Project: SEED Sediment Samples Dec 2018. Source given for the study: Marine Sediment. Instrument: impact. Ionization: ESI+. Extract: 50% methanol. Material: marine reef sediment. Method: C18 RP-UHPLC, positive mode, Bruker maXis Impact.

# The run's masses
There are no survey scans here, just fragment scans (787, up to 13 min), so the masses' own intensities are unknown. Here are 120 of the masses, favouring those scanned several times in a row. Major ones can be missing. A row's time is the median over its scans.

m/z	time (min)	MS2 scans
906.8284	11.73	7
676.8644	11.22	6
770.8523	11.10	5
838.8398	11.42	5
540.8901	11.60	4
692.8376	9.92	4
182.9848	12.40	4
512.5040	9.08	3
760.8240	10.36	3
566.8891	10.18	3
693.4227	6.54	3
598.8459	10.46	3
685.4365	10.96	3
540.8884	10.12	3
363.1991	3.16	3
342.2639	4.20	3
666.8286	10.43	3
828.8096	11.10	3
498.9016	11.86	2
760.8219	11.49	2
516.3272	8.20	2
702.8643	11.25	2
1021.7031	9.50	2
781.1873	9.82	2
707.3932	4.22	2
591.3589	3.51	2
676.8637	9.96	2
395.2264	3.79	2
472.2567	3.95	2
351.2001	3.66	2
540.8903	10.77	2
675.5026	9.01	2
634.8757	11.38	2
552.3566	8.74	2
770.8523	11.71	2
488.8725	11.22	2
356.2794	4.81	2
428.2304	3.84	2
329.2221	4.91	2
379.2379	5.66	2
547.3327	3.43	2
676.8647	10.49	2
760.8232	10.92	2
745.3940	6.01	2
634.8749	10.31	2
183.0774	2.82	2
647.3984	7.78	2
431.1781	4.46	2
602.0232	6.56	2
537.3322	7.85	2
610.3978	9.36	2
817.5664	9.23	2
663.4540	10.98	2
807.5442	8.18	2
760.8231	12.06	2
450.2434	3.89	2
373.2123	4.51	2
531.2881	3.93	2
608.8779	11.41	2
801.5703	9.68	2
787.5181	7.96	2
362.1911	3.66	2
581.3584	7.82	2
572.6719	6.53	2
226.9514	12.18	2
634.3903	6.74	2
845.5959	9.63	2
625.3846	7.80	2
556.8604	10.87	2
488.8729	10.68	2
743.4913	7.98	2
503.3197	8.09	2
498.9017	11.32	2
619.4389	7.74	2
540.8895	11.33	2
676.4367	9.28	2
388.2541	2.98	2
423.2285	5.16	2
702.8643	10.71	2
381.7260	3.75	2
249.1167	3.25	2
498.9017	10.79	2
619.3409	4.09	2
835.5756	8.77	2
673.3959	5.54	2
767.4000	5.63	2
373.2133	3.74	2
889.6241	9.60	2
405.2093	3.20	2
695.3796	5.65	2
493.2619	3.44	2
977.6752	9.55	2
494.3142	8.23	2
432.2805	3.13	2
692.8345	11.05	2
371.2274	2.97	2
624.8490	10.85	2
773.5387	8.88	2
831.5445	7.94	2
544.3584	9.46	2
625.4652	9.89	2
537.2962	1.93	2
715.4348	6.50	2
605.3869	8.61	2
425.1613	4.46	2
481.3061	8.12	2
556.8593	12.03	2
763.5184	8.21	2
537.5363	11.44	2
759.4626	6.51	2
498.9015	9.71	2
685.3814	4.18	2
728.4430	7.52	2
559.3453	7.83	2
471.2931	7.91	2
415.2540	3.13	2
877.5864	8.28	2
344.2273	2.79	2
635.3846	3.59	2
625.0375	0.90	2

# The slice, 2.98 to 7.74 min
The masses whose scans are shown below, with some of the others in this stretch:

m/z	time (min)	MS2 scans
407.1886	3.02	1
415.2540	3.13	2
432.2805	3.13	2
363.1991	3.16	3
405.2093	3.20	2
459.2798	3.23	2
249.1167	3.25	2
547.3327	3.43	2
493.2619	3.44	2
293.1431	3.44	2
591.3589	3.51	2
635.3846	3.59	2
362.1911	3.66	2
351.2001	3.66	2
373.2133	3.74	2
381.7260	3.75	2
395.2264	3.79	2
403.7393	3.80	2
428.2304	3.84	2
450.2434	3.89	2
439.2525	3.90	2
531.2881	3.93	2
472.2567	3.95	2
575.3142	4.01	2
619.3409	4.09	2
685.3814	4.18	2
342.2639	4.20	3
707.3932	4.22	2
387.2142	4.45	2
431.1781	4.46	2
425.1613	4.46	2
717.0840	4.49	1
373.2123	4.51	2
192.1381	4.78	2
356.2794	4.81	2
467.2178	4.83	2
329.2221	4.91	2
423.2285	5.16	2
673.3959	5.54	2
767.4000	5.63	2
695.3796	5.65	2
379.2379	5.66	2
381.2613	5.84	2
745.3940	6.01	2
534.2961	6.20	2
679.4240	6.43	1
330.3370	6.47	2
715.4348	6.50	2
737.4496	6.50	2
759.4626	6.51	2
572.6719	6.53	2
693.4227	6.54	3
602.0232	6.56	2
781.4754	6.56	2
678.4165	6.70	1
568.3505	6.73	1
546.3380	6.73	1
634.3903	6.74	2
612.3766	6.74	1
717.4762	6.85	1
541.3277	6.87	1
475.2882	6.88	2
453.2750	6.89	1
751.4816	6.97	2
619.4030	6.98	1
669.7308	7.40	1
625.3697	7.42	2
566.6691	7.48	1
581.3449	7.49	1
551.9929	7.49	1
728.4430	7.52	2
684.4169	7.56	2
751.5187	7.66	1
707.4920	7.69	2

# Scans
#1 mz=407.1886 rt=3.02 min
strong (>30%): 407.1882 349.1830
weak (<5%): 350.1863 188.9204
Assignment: Tentative composition C16H32NaO10+. Confidence 0.89.
Assigned peaks: 407.1882 = C16H32NaO10+ precursor; 349.1830 = C14H30NaO8+ (loss of C2H2O2)

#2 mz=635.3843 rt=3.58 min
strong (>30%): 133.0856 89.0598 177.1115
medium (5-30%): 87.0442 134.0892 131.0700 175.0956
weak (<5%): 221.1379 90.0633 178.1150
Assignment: Likely HO-PEG14-OH, OCCOCCOCCOCCOCCOCCOCCOCCOCCOCCOCCOCCOCCOCCO (C28H58O15, [M+H]+). Confidence 0.82.
Possible structures for C28H58O15 [M+H]+ (probability): HO-PEG14-OH, OCCOCCOCCOCCOCCOCCOCCOCCOCCOCCOCCOCCOCCOCCO 82%; other 18%
Assigned peaks: 221.1379 = C10H21O5+ (*CCOCCOCCOCCOCCO); 177.1115 = C8H17O4+ (*CCOCCOCCOCCO); 175.0956 = C8H15O4+; 133.0856 = C6H13O3+ (*CCOCCOCCO); 131.0700 = C6H11O3+; 89.0598 = C4H9O2+ (*CCOCCO); 87.0442 = C4H7O2+

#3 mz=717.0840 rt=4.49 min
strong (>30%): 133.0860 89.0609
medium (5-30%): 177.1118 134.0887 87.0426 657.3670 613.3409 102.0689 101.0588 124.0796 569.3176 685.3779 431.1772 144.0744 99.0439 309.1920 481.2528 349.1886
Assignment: By mass alone: 133.0860 C6H13O3+, 99.0439 C5H7O2+. Possible markers: 133.0860 (polyethylene glycol unit).

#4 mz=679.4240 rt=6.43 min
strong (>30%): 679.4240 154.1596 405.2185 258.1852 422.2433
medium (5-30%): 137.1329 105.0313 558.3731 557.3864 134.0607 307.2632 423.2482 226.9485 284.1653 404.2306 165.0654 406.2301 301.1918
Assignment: Ion C42H55N4O4+, likely [M+H]+ of C42H54N4O4; structure open. Confidence 0.76.
Assigned peaks: 679.4240 = C42H55N4O4+ precursor; 558.3731 = C40H48NO+; 422.2433 = C25H32N3O3+; 406.2301 = C30H30O+•; 405.2185 = C28H27N3+•; 307.2632 = C20H35O2+; 301.1918 = C18H25N2O2+; 258.1852 = C17H24NO+; 165.0654 = C8H9N2O2+; 154.1596 = C10H20N+; 137.1329 = C10H17+; 134.0607 = C8H8NO+; 105.0313 = C5H3N3+•

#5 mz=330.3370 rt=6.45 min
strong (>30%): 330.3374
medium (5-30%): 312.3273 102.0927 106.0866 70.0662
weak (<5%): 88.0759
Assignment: Composition C20H44NO2+; not identified further. A better scan would help confirm this.

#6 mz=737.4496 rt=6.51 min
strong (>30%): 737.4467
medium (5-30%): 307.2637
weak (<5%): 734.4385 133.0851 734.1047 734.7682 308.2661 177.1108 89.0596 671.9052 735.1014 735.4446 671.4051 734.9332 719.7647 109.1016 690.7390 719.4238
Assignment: By mass alone: 109.1016 C8H13+, 89.0596 C4H9O2+.

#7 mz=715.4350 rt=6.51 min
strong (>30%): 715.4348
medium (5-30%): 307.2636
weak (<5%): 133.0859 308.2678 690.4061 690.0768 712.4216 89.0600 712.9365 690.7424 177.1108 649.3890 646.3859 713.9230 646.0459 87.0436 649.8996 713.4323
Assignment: By mass alone: 133.0859 C6H13O3+, 89.0600 C4H9O2+, 87.0436 C4H7O2+. Possible markers: 133.0859 (polyethylene glycol unit), 89.0600 (polyethylene glycol unit).

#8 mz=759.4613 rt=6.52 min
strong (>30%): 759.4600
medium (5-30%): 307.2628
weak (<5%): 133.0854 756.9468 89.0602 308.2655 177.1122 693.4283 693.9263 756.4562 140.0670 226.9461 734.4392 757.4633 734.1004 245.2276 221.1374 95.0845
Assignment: By mass alone: 133.0854 C6H13O3+, 89.0602 C4H9O2+. Possible markers: 133.0854 (polyethylene glycol unit), 89.0602 (polyethylene glycol unit).

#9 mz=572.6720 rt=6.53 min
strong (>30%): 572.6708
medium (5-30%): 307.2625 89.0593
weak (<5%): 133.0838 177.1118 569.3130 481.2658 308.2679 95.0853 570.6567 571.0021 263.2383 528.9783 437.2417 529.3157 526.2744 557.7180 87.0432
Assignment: By mass alone: 95.0853 C7H11+, 89.0593 C4H9O2+. Possible markers: 89.0593 (polyethylene glycol unit).

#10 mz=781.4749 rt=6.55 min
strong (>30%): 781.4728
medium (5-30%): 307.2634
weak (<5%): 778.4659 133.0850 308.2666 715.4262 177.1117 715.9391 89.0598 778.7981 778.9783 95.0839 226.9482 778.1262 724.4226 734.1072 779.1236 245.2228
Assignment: Tentative composition C42H69O13+. A better scan would help confirm this. Confidence 0.73.
Assigned peaks: 781.4728 = C42H69O13+ precursor; 715.4262 = C37H63O13+ (loss of C5H6); 307.2634 = C20H35O2+; 177.1117 = C8H17O4+; 133.0850 = C6H13O3+; 89.0598 = C4H9O2+

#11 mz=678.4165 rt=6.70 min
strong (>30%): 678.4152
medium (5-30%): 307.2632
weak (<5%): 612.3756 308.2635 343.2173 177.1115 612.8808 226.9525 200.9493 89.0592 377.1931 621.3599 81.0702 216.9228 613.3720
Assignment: By mass alone: 89.0592 C4H9O2+, 81.0702 C6H9+.

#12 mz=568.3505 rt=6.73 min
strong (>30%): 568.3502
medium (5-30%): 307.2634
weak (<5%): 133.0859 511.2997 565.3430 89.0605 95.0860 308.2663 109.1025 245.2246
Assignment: By mass alone: 133.0859 C6H13O3+, 95.0860 C7H11+. Possible markers: 133.0859 (polyethylene glycol unit).

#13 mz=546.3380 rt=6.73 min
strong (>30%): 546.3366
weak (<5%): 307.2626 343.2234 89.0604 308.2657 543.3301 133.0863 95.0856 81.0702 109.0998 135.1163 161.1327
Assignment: By mass alone: 161.1327 C12H17+, 135.1163 C10H15+, 133.0863 C6H13O3+, 95.0856 C7H11+, 81.0702 C6H9+. Possible markers: 133.0863 (polyethylene glycol unit).

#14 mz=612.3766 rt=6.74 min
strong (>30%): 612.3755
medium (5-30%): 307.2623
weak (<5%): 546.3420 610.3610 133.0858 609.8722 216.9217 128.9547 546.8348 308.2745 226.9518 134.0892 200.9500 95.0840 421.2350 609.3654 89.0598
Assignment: By mass alone: 133.0858 C6H13O3+, 89.0598 C4H9O2+. Possible markers: 133.0858 (polyethylene glycol unit).

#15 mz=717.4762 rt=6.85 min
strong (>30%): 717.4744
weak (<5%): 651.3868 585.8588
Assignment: Tentative composition C44H66N2O4P+. A better scan would help confirm this.

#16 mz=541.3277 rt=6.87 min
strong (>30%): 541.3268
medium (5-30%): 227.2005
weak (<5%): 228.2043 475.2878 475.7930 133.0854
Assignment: By mass alone: 133.0854 C6H13O3+. Ranked ion formulas (unconfirmed): C31H45N2O6+ 0.10.

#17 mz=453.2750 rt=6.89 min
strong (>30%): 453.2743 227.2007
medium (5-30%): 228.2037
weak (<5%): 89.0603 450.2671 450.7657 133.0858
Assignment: [M+H]+ of C27H36N2O4; best candidate, uncertain: Repaglinide, CCOc1cc(CC(=O)NC(CC(C)C)c2ccccc2N2CCCCC2)ccc1C(=O)O. A better scan would help confirm this. Confidence 0.56.
Possible structures for C27H36N2O4 [M+H]+ (probability): Repaglinide, CCOc1cc(CC(=O)NC(CC(C)C)c2ccccc2N2CCCCC2)ccc1C(=O)O 56%; other 44%
Assigned peaks: 453.2743 = C27H37N2O4+ precursor; 227.2007 = C14H27O2+

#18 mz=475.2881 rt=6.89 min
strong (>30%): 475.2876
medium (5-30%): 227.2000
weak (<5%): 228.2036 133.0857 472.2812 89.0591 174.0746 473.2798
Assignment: By mass alone: 133.0857 C6H13O3+, 89.0591 C4H9O2+. Ranked ion formulas (unconfirmed): C28H43O4S+ 0.19.

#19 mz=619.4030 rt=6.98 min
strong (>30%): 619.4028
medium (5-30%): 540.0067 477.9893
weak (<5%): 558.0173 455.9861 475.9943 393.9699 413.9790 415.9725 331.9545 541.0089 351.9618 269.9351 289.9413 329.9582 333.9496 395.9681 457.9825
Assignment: Tentative composition C30H60NaO11+.

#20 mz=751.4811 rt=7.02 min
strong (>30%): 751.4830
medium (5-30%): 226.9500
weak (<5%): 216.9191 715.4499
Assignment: Tentative composition C36H72NaO14+. A better scan would help confirm this.

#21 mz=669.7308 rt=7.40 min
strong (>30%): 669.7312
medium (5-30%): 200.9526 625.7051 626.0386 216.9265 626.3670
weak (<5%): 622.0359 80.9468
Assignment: Reads as inorganic or metal-containing ion. Confidence 0.65.

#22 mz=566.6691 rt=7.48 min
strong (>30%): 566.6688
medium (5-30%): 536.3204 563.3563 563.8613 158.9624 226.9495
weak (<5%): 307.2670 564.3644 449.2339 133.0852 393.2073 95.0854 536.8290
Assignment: Reads as inorganic or metal-containing ion. A better scan would help confirm this. Confidence 0.78.

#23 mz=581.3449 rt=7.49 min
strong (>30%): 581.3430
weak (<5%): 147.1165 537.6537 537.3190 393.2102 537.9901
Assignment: Tentative composition C33H50NaO7+.

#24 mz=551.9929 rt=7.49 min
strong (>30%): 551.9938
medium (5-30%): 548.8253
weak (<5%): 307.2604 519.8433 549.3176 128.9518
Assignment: Reads as inorganic or metal-containing ion. Confidence 0.65.

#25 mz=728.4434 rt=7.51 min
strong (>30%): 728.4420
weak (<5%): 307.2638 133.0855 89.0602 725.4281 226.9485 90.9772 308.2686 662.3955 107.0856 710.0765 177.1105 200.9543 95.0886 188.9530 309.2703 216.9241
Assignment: By mass alone: 133.0855 C6H13O3+, 107.0856 C8H11+, 89.0602 C4H9O2+. Possible markers: 133.0855 (polyethylene glycol unit), 89.0602 (polyethylene glycol unit).

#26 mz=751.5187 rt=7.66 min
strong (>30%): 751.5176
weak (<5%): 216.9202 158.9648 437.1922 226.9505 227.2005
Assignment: Tentative composition C37H76NaO13+. This ion alone may not settle the call.

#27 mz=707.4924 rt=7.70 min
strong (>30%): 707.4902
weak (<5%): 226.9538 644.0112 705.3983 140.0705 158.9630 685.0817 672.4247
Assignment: Tentative composition C35H72NaO12+. This ion alone may not settle the call.

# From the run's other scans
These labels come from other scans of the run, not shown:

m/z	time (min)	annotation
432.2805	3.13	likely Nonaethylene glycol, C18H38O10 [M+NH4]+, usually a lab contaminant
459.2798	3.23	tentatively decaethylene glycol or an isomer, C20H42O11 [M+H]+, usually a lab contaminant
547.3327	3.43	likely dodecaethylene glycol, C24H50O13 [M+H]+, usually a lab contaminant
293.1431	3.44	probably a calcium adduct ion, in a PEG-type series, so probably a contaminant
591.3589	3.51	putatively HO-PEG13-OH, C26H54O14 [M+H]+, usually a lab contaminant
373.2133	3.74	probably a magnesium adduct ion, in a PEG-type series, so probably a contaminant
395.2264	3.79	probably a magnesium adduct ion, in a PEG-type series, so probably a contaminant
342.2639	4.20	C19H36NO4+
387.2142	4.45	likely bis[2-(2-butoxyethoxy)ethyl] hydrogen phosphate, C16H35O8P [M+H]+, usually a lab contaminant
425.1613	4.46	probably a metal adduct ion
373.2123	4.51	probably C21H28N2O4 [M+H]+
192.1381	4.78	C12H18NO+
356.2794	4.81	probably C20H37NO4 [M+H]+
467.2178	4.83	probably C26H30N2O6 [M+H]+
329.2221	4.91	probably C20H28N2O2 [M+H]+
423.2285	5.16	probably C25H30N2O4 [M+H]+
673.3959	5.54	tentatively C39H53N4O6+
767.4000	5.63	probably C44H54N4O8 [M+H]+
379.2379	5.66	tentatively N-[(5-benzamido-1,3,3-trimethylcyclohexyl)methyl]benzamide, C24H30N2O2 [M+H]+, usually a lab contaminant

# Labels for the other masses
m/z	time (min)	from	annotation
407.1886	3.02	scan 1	tentatively C16H32NaO10+
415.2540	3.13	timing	probably [M+H]+ of the molecule that gives 432.2805 (likely Nonaethylene glycol), usually a lab contaminant
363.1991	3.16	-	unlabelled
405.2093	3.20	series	probably an ethoxylated polymer, one of a series with steps of C2H4O
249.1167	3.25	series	probably an ethoxylated polymer, one of a series with steps of C2H4O
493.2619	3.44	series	probably an ethoxylated polymer, one of a series with steps of C2H4O
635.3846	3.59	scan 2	likely HO-PEG14-OH, C28H58O15 [M+H]+, usually a lab contaminant
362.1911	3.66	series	probably an ethoxylated polymer, one of a series with steps of C2H4O
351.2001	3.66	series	probably an ethoxylated polymer, one of a series with steps of C2H4O
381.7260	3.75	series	probably an ethoxylated polymer, one of a series with steps of C2H4O
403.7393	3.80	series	probably an ethoxylated polymer, one of a series with steps of C2H4O
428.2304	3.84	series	probably an ethoxylated polymer, one of a series with steps of C2H4O
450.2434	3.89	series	probably an ethoxylated polymer, one of a series with steps of C2H4O
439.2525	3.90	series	probably an ethoxylated polymer, one of a series with steps of C2H4O
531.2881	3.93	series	probably an ethoxylated polymer, one of a series with steps of C2H4O
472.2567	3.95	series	probably an ethoxylated polymer, one of a series with steps of C2H4O
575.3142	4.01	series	probably an ethoxylated polymer, one of a series with steps of C2H4O
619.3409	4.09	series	probably an ethoxylated polymer, one of a series with steps of C2H4O
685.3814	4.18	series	probably an ethoxylated polymer, one of a series with steps of C2H4O
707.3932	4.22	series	probably an ethoxylated polymer, one of a series with steps of C2H4O
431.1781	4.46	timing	probably [M+2Na-H]+ of the molecule that gives 387.2142 (C16H35O8P), usually a lab contaminant
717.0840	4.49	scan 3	unlabelled
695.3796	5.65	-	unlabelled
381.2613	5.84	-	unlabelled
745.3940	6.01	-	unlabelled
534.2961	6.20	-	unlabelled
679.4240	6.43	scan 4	probably C42H54N4O4 [M+H]+
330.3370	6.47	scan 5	probably C20H44NO2+
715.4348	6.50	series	probably an ethoxylated polymer, one of a series with steps of C2H4O
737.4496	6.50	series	probably an ethoxylated polymer, one of a series with steps of C2H4O
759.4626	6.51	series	probably an ethoxylated polymer, one of a series with steps of C2H4O
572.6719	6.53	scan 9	unlabelled
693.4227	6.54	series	probably an ethoxylated polymer, one of a series with steps of C2H4O
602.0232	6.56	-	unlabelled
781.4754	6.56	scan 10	tentatively C42H69O13+, in a PEG-type series, so probably a contaminant
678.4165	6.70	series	probably an ethoxylated polymer, one of a series with steps of C2H4O
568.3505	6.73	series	probably an ethoxylated polymer, one of a series with steps of C2H4O
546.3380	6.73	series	probably an ethoxylated polymer, one of a series with steps of C2H4O
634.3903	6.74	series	probably an ethoxylated polymer, one of a series with steps of C2H4O
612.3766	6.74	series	probably an ethoxylated polymer, one of a series with steps of C2H4O
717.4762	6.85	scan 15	tentatively C44H66N2O4P+
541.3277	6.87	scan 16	unlabelled
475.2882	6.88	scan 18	unlabelled
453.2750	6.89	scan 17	tentatively Repaglinide, C27H36N2O4 [M+H]+
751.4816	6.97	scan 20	tentatively C36H72NaO14+, in a PEG-type series, so probably a contaminant
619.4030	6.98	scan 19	tentatively C30H60NaO11+, in a PEG-type series, so probably a contaminant
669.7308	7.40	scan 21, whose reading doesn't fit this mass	unlabelled
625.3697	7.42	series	probably an ethoxylated polymer, one of a series with steps of C2H4O
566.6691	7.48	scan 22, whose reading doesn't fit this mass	probably an ethoxylated polymer, one of a series with steps of C2H4O
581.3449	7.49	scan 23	tentatively C33H50NaO7+, in a PEG-type series, so probably a contaminant
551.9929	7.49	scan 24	probably an inorganic or metal-containing ion, in a PEG-type series, so probably a contaminant
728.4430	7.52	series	probably an ethoxylated polymer, one of a series with steps of C2H4O
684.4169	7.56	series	probably an ethoxylated polymer, one of a series with steps of C2H4O
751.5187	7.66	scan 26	tentatively C37H76NaO13+
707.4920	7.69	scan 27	tentatively C35H72NaO12+

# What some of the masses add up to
- At 3.13 min, 2 masses probably come from one molecule, likely Nonaethylene glycol (C18H38O10), usually a lab contaminant: 432.2805 [M+NH4]+ and 415.2540 [M+H]+.
- At 4.45 min, 2 masses probably come from one molecule, likely bis[2-(2-butoxyethoxy)ethyl] hydrogen phosphate (C16H35O8P), usually a lab contaminant: 387.2142 [M+H]+ and 431.1781 [M+2Na-H]+.